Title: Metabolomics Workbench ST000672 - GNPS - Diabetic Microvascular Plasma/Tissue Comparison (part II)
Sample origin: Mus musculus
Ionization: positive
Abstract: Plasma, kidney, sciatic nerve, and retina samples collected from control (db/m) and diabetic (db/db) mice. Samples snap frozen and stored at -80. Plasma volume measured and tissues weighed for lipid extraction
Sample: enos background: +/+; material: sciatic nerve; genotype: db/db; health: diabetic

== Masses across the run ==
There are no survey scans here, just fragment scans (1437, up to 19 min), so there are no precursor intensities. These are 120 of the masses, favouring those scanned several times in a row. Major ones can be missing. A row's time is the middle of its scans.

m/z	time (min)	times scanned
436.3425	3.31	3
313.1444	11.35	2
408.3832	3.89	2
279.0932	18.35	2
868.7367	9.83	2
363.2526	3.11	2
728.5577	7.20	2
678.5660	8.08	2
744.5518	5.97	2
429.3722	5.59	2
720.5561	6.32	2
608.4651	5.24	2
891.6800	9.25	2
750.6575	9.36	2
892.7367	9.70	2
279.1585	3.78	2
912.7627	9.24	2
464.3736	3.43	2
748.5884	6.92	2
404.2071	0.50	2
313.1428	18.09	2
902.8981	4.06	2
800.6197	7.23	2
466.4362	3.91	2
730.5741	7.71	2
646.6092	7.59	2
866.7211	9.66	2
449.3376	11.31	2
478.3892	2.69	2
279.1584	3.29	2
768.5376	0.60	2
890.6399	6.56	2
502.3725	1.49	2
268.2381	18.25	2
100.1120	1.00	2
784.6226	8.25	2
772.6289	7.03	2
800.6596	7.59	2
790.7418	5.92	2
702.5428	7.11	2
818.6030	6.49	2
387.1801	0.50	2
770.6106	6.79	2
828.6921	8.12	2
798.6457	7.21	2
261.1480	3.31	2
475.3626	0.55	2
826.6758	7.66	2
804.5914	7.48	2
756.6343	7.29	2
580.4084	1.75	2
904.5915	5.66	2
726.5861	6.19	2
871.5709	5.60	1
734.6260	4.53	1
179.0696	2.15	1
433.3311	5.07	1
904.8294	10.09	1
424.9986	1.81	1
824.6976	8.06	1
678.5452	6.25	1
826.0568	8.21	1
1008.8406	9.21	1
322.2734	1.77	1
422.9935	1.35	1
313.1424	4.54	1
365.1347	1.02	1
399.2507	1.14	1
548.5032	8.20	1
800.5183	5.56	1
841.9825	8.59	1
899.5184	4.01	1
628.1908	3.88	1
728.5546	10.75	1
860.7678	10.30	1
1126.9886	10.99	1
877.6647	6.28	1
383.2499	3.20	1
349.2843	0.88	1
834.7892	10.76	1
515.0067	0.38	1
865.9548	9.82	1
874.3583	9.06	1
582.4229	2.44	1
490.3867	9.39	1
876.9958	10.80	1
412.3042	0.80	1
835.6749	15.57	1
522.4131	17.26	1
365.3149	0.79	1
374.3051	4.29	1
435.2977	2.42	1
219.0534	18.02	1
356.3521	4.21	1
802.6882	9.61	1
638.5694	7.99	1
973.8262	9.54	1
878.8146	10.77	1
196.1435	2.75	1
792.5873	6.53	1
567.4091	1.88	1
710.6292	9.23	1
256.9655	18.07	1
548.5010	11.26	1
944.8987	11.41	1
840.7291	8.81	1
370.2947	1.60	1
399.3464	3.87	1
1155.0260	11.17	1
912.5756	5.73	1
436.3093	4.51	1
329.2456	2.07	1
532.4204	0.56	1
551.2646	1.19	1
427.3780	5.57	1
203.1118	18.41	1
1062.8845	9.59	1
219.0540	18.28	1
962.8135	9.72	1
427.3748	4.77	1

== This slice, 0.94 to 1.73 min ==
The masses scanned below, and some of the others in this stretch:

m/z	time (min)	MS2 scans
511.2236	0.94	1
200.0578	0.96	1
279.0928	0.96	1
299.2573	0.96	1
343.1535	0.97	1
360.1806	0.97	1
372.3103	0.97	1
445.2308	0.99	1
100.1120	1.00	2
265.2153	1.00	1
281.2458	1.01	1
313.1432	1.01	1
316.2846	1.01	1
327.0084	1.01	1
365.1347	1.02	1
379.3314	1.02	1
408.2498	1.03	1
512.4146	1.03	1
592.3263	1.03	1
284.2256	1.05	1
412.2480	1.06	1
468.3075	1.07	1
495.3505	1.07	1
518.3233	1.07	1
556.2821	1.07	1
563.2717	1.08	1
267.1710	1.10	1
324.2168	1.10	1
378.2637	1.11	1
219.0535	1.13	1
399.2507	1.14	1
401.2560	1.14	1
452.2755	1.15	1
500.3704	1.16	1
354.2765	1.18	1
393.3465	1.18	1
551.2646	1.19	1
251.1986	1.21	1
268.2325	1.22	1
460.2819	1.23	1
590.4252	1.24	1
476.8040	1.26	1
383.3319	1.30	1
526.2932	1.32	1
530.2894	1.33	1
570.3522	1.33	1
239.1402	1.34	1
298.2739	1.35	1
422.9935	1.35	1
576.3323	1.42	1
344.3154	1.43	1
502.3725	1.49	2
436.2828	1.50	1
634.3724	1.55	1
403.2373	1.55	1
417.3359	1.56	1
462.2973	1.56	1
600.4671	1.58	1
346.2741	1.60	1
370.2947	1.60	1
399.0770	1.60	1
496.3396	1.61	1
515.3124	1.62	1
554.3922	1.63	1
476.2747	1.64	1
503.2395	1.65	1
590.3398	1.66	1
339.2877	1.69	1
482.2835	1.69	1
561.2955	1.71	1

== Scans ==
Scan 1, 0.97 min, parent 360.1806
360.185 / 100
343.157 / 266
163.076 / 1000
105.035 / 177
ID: Tentatively Di(propylene glycol) dibenzoate, CC(COCC(C)OC(=O)c1ccccc1)OC(=O)c1ccccc1 or a related isomer (C20H22O5, [M+NH4]+). Confidence 0.58.
Peak formulas, by exact mass: 105.035 = C7H5O+ | 163.076 = C10H11O2+ | 343.157 = C20H23O5+ loss of NH3 | 360.185 = C20H26NO5+ precursor
Possible structures for C20H22O5 [M+NH4]+ (probability): Di(propylene glycol) dibenzoate, CC(COCC(C)OC(=O)c1ccccc1)OC(=O)c1ccccc1, p=0.40 | 3-(3-benzoyloxypropoxy)propyl benzoate, O=C(OCCCOCCCOC(=O)c1ccccc1)c1ccccc1, p=0.08 | 2-(2-benzoyloxypropoxy)propyl benzoate, CC(COC(=O)c1ccccc1)OCC(C)OC(=O)c1ccccc1, p=0.04 | 2-(1-benzoyloxypropan-2-yloxy)propyl benzoate, CC(COC(=O)c1ccccc1)OC(C)COC(=O)c1ccccc1, p=0.03 | something else, p=0.45

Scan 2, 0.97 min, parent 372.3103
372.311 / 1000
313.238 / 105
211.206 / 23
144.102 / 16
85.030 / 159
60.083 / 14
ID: C21H42NO4, seen as [M]+: CAR 14:0.
Peak formulas, by exact mass: 144.102 = C7H14NO2+ | 211.206 = C14H27O+ | 313.238 = C18H33O4+ loss of C3H9N | 372.311 = C21H42NO4+ precursor

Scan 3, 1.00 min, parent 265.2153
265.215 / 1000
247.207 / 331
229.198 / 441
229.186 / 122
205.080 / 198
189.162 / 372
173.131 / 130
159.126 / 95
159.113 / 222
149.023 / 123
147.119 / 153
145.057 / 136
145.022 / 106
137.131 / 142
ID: The ion is C17H29O2+.

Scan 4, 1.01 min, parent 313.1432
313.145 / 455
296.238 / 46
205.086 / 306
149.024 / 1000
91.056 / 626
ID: Tentative composition C19H21O4+. Another ion of the same compound would help confirm this. Confidence 0.64.
Peak formulas, by exact mass: 149.024 = C8H5O3+ | 205.086 = C12H13O3+ | 313.145 = C19H21O4+ precursor

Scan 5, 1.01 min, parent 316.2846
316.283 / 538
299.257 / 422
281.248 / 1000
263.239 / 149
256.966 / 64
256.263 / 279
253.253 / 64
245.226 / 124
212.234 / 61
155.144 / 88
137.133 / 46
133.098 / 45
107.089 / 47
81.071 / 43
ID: The ion is C18H38NO3+. Confidence 1.00.
Peak formulas, by exact mass: 81.071 = C6H9+ | 137.133 = C10H17+ | 155.144 = C10H19O+ | 245.226 = C18H29+ | 253.253 = C17H33O+ loss of CH5NO2 | 256.263 = C16H34NO+ loss of C2H4O2 | 263.239 = C18H31O+ loss of 2 H2O + NH3 | 281.248 = C18H33O2+ loss of H2O + NH3 | 299.257 = C18H35O3+ loss of NH3 | 316.283 = C18H38NO3+ precursor

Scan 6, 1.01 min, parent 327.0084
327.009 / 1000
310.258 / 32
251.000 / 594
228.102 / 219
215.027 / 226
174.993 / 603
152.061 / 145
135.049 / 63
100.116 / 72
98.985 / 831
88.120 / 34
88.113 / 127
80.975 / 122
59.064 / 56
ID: C9H19Cl3O4P+; most likely C9H18Cl3O4P as [M+H]+. No structure assigned.

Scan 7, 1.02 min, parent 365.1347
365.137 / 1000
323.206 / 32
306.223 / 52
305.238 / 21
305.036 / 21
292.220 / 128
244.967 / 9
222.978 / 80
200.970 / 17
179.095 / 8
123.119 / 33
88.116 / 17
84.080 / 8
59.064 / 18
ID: Comes out with scan 1, and together they fit one molecule, C20H22O5, as [M+NH4]+ there and [M+Na]+ here. So this ion is probably C20H22NaO5+.

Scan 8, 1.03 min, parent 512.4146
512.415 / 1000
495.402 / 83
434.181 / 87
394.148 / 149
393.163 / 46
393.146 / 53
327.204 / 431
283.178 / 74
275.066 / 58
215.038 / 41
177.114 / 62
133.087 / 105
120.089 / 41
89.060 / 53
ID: C26H58NO8+; most likely C26H54O8 as [M+NH4]+. No structure assigned. Confidence 0.88. Class: Organooxygen compounds.
Peak formulas, by exact mass: 89.060 = C4H9O2+ | 133.087 = C6H13O3+ | 177.114 = C11H15NO+• | 327.204 = C14H31O8+ | 512.415 = C26H58NO8+ precursor
Possible structures for C26H54O8 [M+NH4]+ (probability): Dodecylheptaglycol, CCCCCCCCCCCCOCCOCCOCCOCCOCCOCCOCCO, p=0.38 | CCCCCCCCCCC(C)OCCOCCOCCOCCOCCOCCOCCO (in silico), p=0.05 | something else, p=0.57

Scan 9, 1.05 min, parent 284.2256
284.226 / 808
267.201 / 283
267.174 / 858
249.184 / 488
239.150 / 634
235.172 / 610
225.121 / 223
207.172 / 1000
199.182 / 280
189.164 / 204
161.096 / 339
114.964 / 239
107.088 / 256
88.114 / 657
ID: Mass differences fit NH3 to 267.201. No formula scored well. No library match.

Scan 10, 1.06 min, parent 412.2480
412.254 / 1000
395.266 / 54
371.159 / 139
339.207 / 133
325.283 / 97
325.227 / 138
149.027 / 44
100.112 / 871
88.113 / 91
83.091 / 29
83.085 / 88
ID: Fragments with one fitting formula: 100.112 C6H14N+, 88.113 C5H14N+, 83.085 C6H11+. No formula scored well. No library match.

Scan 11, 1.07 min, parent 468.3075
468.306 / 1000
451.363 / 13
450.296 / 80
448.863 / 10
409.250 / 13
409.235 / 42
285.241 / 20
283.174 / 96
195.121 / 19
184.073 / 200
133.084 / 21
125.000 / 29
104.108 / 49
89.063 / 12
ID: [M+H]+ of C22H46NO7P. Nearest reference: LPC 14:0; the fit is partial.
Peak formulas, by exact mass: 104.108 = C5H14NO+ | 125.000 = C2H6O4P+ | 184.073 = C5H15NO4P+ | 285.241 = C17H33O3+ | 450.296 = C22H45NO6P+ loss of H2O | 468.306 = C22H47NO7P+ precursor

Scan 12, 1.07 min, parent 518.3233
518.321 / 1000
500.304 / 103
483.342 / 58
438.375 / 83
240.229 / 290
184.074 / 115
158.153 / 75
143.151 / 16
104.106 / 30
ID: The ion is C26H49NO7P+.

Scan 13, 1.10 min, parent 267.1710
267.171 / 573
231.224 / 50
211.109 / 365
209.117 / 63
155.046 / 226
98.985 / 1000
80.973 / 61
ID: Best structure, with high confidence: Tributyl phosphate, CCCCOP(=O)(OCCCC)OCCCC (C12H27O4P, [M+H]+). Confidence 0.92. Class: Organic phosphoric acids and derivatives.
Peak formulas, by exact mass: 80.973 = H2O3P+ | 98.985 = H4O4P+ | 155.046 = C4H12O4P+ | 211.109 = C8H20O4P+ (piece *OP(=O)(OCCCC)OCCCC) | 267.171 = C12H28O4P+ precursor
Possible structures for C12H27O4P [M+H]+ (probability): Tributyl phosphate, CCCCOP(=O)(OCCCC)OCCCC, p=0.92 | something else, p=0.08

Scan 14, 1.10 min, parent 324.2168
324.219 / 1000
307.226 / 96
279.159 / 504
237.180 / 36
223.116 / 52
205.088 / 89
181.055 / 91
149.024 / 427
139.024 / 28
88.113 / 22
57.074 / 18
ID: Tentative composition C18H30NO4+. The call may need more than this one scan. Confidence 0.78.
Peak formulas, by exact mass: 149.024 = C8H5O3+ | 279.159 = C16H23O4+ loss of C2H7N | 324.219 = C18H30NO4+ precursor
Possible structures for C18H26O4 [M+NH4]+ (probability): Dipentyl phthalate, CCCCCOC(=O)c1ccccc1C(=O)OCCCCC, p=0.28 | something else, p=0.72

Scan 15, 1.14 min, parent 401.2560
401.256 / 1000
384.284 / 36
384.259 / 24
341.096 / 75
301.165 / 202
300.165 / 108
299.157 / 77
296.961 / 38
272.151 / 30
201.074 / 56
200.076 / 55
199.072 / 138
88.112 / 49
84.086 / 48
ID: Tentative composition C18H40O7P+. What was isolated is the M+2 isotope of that ion.

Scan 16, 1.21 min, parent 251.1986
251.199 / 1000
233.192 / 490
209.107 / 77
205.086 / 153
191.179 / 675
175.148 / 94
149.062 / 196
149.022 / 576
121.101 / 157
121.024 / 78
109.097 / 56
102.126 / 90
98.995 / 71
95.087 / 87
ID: Mass differences fit C2H4O2 to 191.179. No formula scored well. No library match.

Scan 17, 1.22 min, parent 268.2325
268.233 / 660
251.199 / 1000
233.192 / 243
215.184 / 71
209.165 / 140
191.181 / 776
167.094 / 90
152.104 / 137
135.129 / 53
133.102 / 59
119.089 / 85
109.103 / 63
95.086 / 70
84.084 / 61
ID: No formula scored well. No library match.

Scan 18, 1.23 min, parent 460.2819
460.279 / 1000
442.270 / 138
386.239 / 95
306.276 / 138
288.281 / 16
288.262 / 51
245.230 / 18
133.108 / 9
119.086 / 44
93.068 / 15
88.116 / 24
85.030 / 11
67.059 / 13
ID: Fragments with one fitting formula: 119.086 C9H11+, 85.030 C4H5O2+. No formula scored well. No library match.

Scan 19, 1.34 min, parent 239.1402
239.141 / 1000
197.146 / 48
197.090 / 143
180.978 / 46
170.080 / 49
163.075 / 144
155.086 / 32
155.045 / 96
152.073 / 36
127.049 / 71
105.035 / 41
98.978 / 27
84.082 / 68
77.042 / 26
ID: Fragments with one fitting formula: 155.045 C6H7N2O3+, 84.082 C5H10N+. No formula scored well. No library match.

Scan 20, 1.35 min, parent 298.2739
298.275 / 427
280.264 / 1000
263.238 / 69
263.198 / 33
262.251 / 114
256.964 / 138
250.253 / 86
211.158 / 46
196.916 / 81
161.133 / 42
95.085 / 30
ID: Tentative composition C18H36NO2+. The call may need more than this one scan. Confidence 0.62.
Peak formulas, by exact mass: 161.133 = C12H17+ | 250.253 = C17H32N+ loss of CH4O2 | 263.238 = C18H31O+ loss of H2O + NH3 | 280.264 = C18H34NO+ loss of H2O | 298.275 = C18H36NO2+ precursor
Possible structures for C18H35NO2 [M+H]+ (probability): 8-(3-octylaziridin-2-yl)octanoic acid, CCCCCCCCC1NC1CCCCCCCC(=O)O, p=0.18 | something else, p=0.82

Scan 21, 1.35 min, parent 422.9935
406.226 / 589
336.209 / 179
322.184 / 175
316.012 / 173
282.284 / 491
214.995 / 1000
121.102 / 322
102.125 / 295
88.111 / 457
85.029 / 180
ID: Fragments with one fitting formula: 121.102 C9H13+, 85.029 C4H5O2+. No formula scored well. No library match.

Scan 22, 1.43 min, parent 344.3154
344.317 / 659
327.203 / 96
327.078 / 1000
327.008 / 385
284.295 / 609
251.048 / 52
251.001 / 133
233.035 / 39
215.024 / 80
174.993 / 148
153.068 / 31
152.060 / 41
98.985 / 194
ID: C20H42NO3+; most likely C20H41NO3 as [M+H]+. No structure assigned. Some main peaks are unassigned, so the spectrum may be mixed.

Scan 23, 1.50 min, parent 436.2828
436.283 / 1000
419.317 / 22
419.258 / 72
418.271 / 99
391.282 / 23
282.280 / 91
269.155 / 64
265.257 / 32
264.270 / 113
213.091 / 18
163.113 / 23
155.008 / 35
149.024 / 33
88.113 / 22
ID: Tentatively the lipid LPE O-16:2 (C21H42NO6P, [M+H]+). Confidence 0.70.
Peak formulas, by exact mass: 88.113 = C5H14N+ | 149.024 = C8H5O3+ | 163.113 = C11H15O+ | 213.091 = C14H13O2+ | 264.270 = C18H34N+ | 282.280 = C18H36NO+ | 418.271 = C21H41NO5P+ loss of H2O | 419.258 = C21H40O6P+ loss of NH3 | 436.283 = C21H43NO6P+ precursor

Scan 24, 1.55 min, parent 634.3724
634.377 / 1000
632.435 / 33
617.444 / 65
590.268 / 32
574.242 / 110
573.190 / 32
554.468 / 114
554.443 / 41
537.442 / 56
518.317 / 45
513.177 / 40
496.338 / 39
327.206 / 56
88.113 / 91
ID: Fragments with one fitting formula: 88.113 C5H14N+. No formula scored well. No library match.

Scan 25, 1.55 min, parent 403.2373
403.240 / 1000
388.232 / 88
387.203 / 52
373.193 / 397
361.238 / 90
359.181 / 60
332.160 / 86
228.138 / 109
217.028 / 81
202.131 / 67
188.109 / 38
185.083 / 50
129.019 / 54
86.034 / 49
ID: Tentative composition C26H31N2O2+. Confidence 0.54.
Peak formulas, by exact mass: 185.083 = C12H11NO+• | 228.138 = C15H18NO+ | 361.238 = C25H31NO+• | 373.193 = C24H25N2O2+ loss of C2H6 | 403.240 = C26H31N2O2+ precursor

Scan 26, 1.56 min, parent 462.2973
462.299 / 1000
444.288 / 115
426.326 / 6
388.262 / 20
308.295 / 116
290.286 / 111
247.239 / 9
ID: Mass differences fit H2O to 444.288. Formula candidates: C30H40NO3+ 0.71; C25H40N3O5+ 0.14. If right, neutral C30H39NO3, [M+H]+. Under C30H40NO3+: assigned ions: 444.288 C30H38NO2+, 388.262 C27H34NO+. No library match.

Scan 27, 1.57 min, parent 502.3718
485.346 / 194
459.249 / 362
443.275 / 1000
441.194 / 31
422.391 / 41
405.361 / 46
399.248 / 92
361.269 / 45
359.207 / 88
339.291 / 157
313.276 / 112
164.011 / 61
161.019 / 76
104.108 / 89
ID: Tentative composition C27H52NO7+. A better scan would help confirm this.

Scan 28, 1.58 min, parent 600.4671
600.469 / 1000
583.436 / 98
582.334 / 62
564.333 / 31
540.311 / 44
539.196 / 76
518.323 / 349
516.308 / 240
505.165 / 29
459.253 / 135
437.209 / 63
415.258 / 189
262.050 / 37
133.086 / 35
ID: The ion is C30H66NO10+. A better scan would help confirm this.

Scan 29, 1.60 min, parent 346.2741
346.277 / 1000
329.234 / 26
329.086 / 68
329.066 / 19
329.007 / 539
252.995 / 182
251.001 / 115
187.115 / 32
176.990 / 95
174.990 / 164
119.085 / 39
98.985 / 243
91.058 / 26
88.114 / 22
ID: Tentative composition C22H36NO2+. A better scan would help confirm this. Some main peaks are unassigned, so the spectrum may be mixed.

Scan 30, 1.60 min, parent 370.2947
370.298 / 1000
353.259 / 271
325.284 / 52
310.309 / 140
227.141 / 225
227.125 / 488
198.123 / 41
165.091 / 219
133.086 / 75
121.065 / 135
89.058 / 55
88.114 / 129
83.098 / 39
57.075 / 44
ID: Tentative composition C21H40NO4+.

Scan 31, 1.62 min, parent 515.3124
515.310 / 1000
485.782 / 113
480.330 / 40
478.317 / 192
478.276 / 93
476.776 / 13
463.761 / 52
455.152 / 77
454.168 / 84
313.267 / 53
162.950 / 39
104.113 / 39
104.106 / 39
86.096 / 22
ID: Fragments with one fitting formula: 104.106 C5H14NO+, 86.096 C5H12N+. No formula scored well. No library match.

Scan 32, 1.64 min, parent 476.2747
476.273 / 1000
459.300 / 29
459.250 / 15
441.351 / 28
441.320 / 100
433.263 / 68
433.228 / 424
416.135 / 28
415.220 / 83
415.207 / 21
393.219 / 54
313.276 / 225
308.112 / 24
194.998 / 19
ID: The ion is C21H44NNaO7P+. Another ion of the same compound would help confirm this.

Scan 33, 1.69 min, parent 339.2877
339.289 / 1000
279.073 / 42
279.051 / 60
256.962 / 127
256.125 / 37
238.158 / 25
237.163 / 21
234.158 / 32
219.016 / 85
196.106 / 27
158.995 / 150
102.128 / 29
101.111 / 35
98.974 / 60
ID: Fragments with one fitting formula: 102.128 C6H16N+. No formula scored well. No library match.

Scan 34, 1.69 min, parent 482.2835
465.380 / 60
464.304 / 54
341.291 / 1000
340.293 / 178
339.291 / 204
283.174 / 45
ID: Tentative composition C22H45NO8P+. Confidence 0.53. Class: Glycerophospholipids.
Peak formulas, by exact mass: 339.291 = C21H39O3+

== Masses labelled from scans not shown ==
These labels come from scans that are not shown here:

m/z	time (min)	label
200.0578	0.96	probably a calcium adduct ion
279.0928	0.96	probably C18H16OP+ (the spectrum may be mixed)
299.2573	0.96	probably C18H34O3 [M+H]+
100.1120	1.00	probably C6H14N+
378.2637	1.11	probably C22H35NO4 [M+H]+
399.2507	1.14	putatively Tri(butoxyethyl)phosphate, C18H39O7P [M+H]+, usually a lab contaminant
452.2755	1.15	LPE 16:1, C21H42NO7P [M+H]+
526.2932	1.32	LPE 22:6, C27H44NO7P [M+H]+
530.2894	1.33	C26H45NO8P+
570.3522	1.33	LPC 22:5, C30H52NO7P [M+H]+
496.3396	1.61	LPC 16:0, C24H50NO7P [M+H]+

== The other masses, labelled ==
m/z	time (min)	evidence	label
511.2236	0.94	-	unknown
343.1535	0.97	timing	probably [M+H]+ of the molecule that gives 360.1806 (tentatively Di(propylene glycol) dibenzoate or an isomer), usually a lab contaminant
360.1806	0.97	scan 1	tentatively Di(propylene glycol) dibenzoate or an isomer, C20H22O5 [M+NH4]+, usually a lab contaminant
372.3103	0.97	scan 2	putatively CAR 14:0, C21H42NO4 [M]+
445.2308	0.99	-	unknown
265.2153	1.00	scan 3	probably C17H29O2+
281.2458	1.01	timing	probably [M+H-H2O]+ of the molecule that gives 299.2573 (C18H34O3)
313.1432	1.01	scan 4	tentatively C19H21O4+
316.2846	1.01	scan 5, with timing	probably [M+NH4]+ of the molecule that gives 299.2573 (C18H34O3)
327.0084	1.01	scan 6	probably C9H18Cl3O4P [M+H]+
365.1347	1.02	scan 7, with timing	probably [M+Na]+ of the molecule that gives 360.1806 (tentatively Di(propylene glycol) dibenzoate or an isomer), usually a lab contaminant
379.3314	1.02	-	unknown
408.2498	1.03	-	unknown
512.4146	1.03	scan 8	probably C26H54O8 [M+NH4]+
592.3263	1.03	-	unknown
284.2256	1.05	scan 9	unknown
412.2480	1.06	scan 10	unknown
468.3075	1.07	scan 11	tentatively LPC 14:0 or an isomer, C22H46NO7P [M+H]+
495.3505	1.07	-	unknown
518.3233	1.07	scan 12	probably C26H49NO7P+
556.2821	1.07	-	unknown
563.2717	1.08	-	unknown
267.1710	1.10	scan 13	Tributyl phosphate, C12H27O4P [M+H]+, usually a lab contaminant
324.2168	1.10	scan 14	tentatively C18H30NO4+
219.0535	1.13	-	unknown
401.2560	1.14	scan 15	perhaps an isotope peak of C18H40O7P+
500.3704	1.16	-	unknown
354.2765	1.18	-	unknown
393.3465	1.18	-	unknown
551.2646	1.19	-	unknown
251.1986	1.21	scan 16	unknown
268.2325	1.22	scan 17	unknown
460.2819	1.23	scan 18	unknown
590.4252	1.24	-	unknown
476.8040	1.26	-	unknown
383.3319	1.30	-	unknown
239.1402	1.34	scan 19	unknown
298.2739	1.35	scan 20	tentatively C18H36NO2+
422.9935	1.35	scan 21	unknown
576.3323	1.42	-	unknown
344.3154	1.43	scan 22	probably C20H41NO3 [M+H]+ (the spectrum may be mixed)
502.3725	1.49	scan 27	tentatively C27H52NO7+
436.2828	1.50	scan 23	tentatively LPE O-16:2, C21H42NO6P [M+H]+
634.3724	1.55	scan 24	unknown
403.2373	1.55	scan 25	tentatively C26H31N2O2+
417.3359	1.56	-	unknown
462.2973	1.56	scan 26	unknown
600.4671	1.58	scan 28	probably C30H66NO10+
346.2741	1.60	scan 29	tentatively C22H36NO2+ (the spectrum may be mixed)
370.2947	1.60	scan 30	tentatively C21H40NO4+
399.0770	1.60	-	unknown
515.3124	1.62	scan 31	unknown
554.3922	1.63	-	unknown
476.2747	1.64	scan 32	probably C21H44NNaO7P+
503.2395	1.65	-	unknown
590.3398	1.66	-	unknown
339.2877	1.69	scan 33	unknown
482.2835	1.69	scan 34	tentatively C22H45NO8P+
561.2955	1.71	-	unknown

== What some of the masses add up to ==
- At 0.96 min, 3 masses probably come from one molecule, C18H34O3: 299.2573 [M+H]+, 316.2846 [M+NH4]+ and 281.2458 [M+H-H2O]+.
- At 0.97 min, 3 masses probably come from one molecule, tentatively Di(propylene glycol) dibenzoate or an isomer (C20H22O5), usually a lab contaminant: 360.1806 [M+NH4]+, 343.1535 [M+H]+ and 365.1347 [M+Na]+.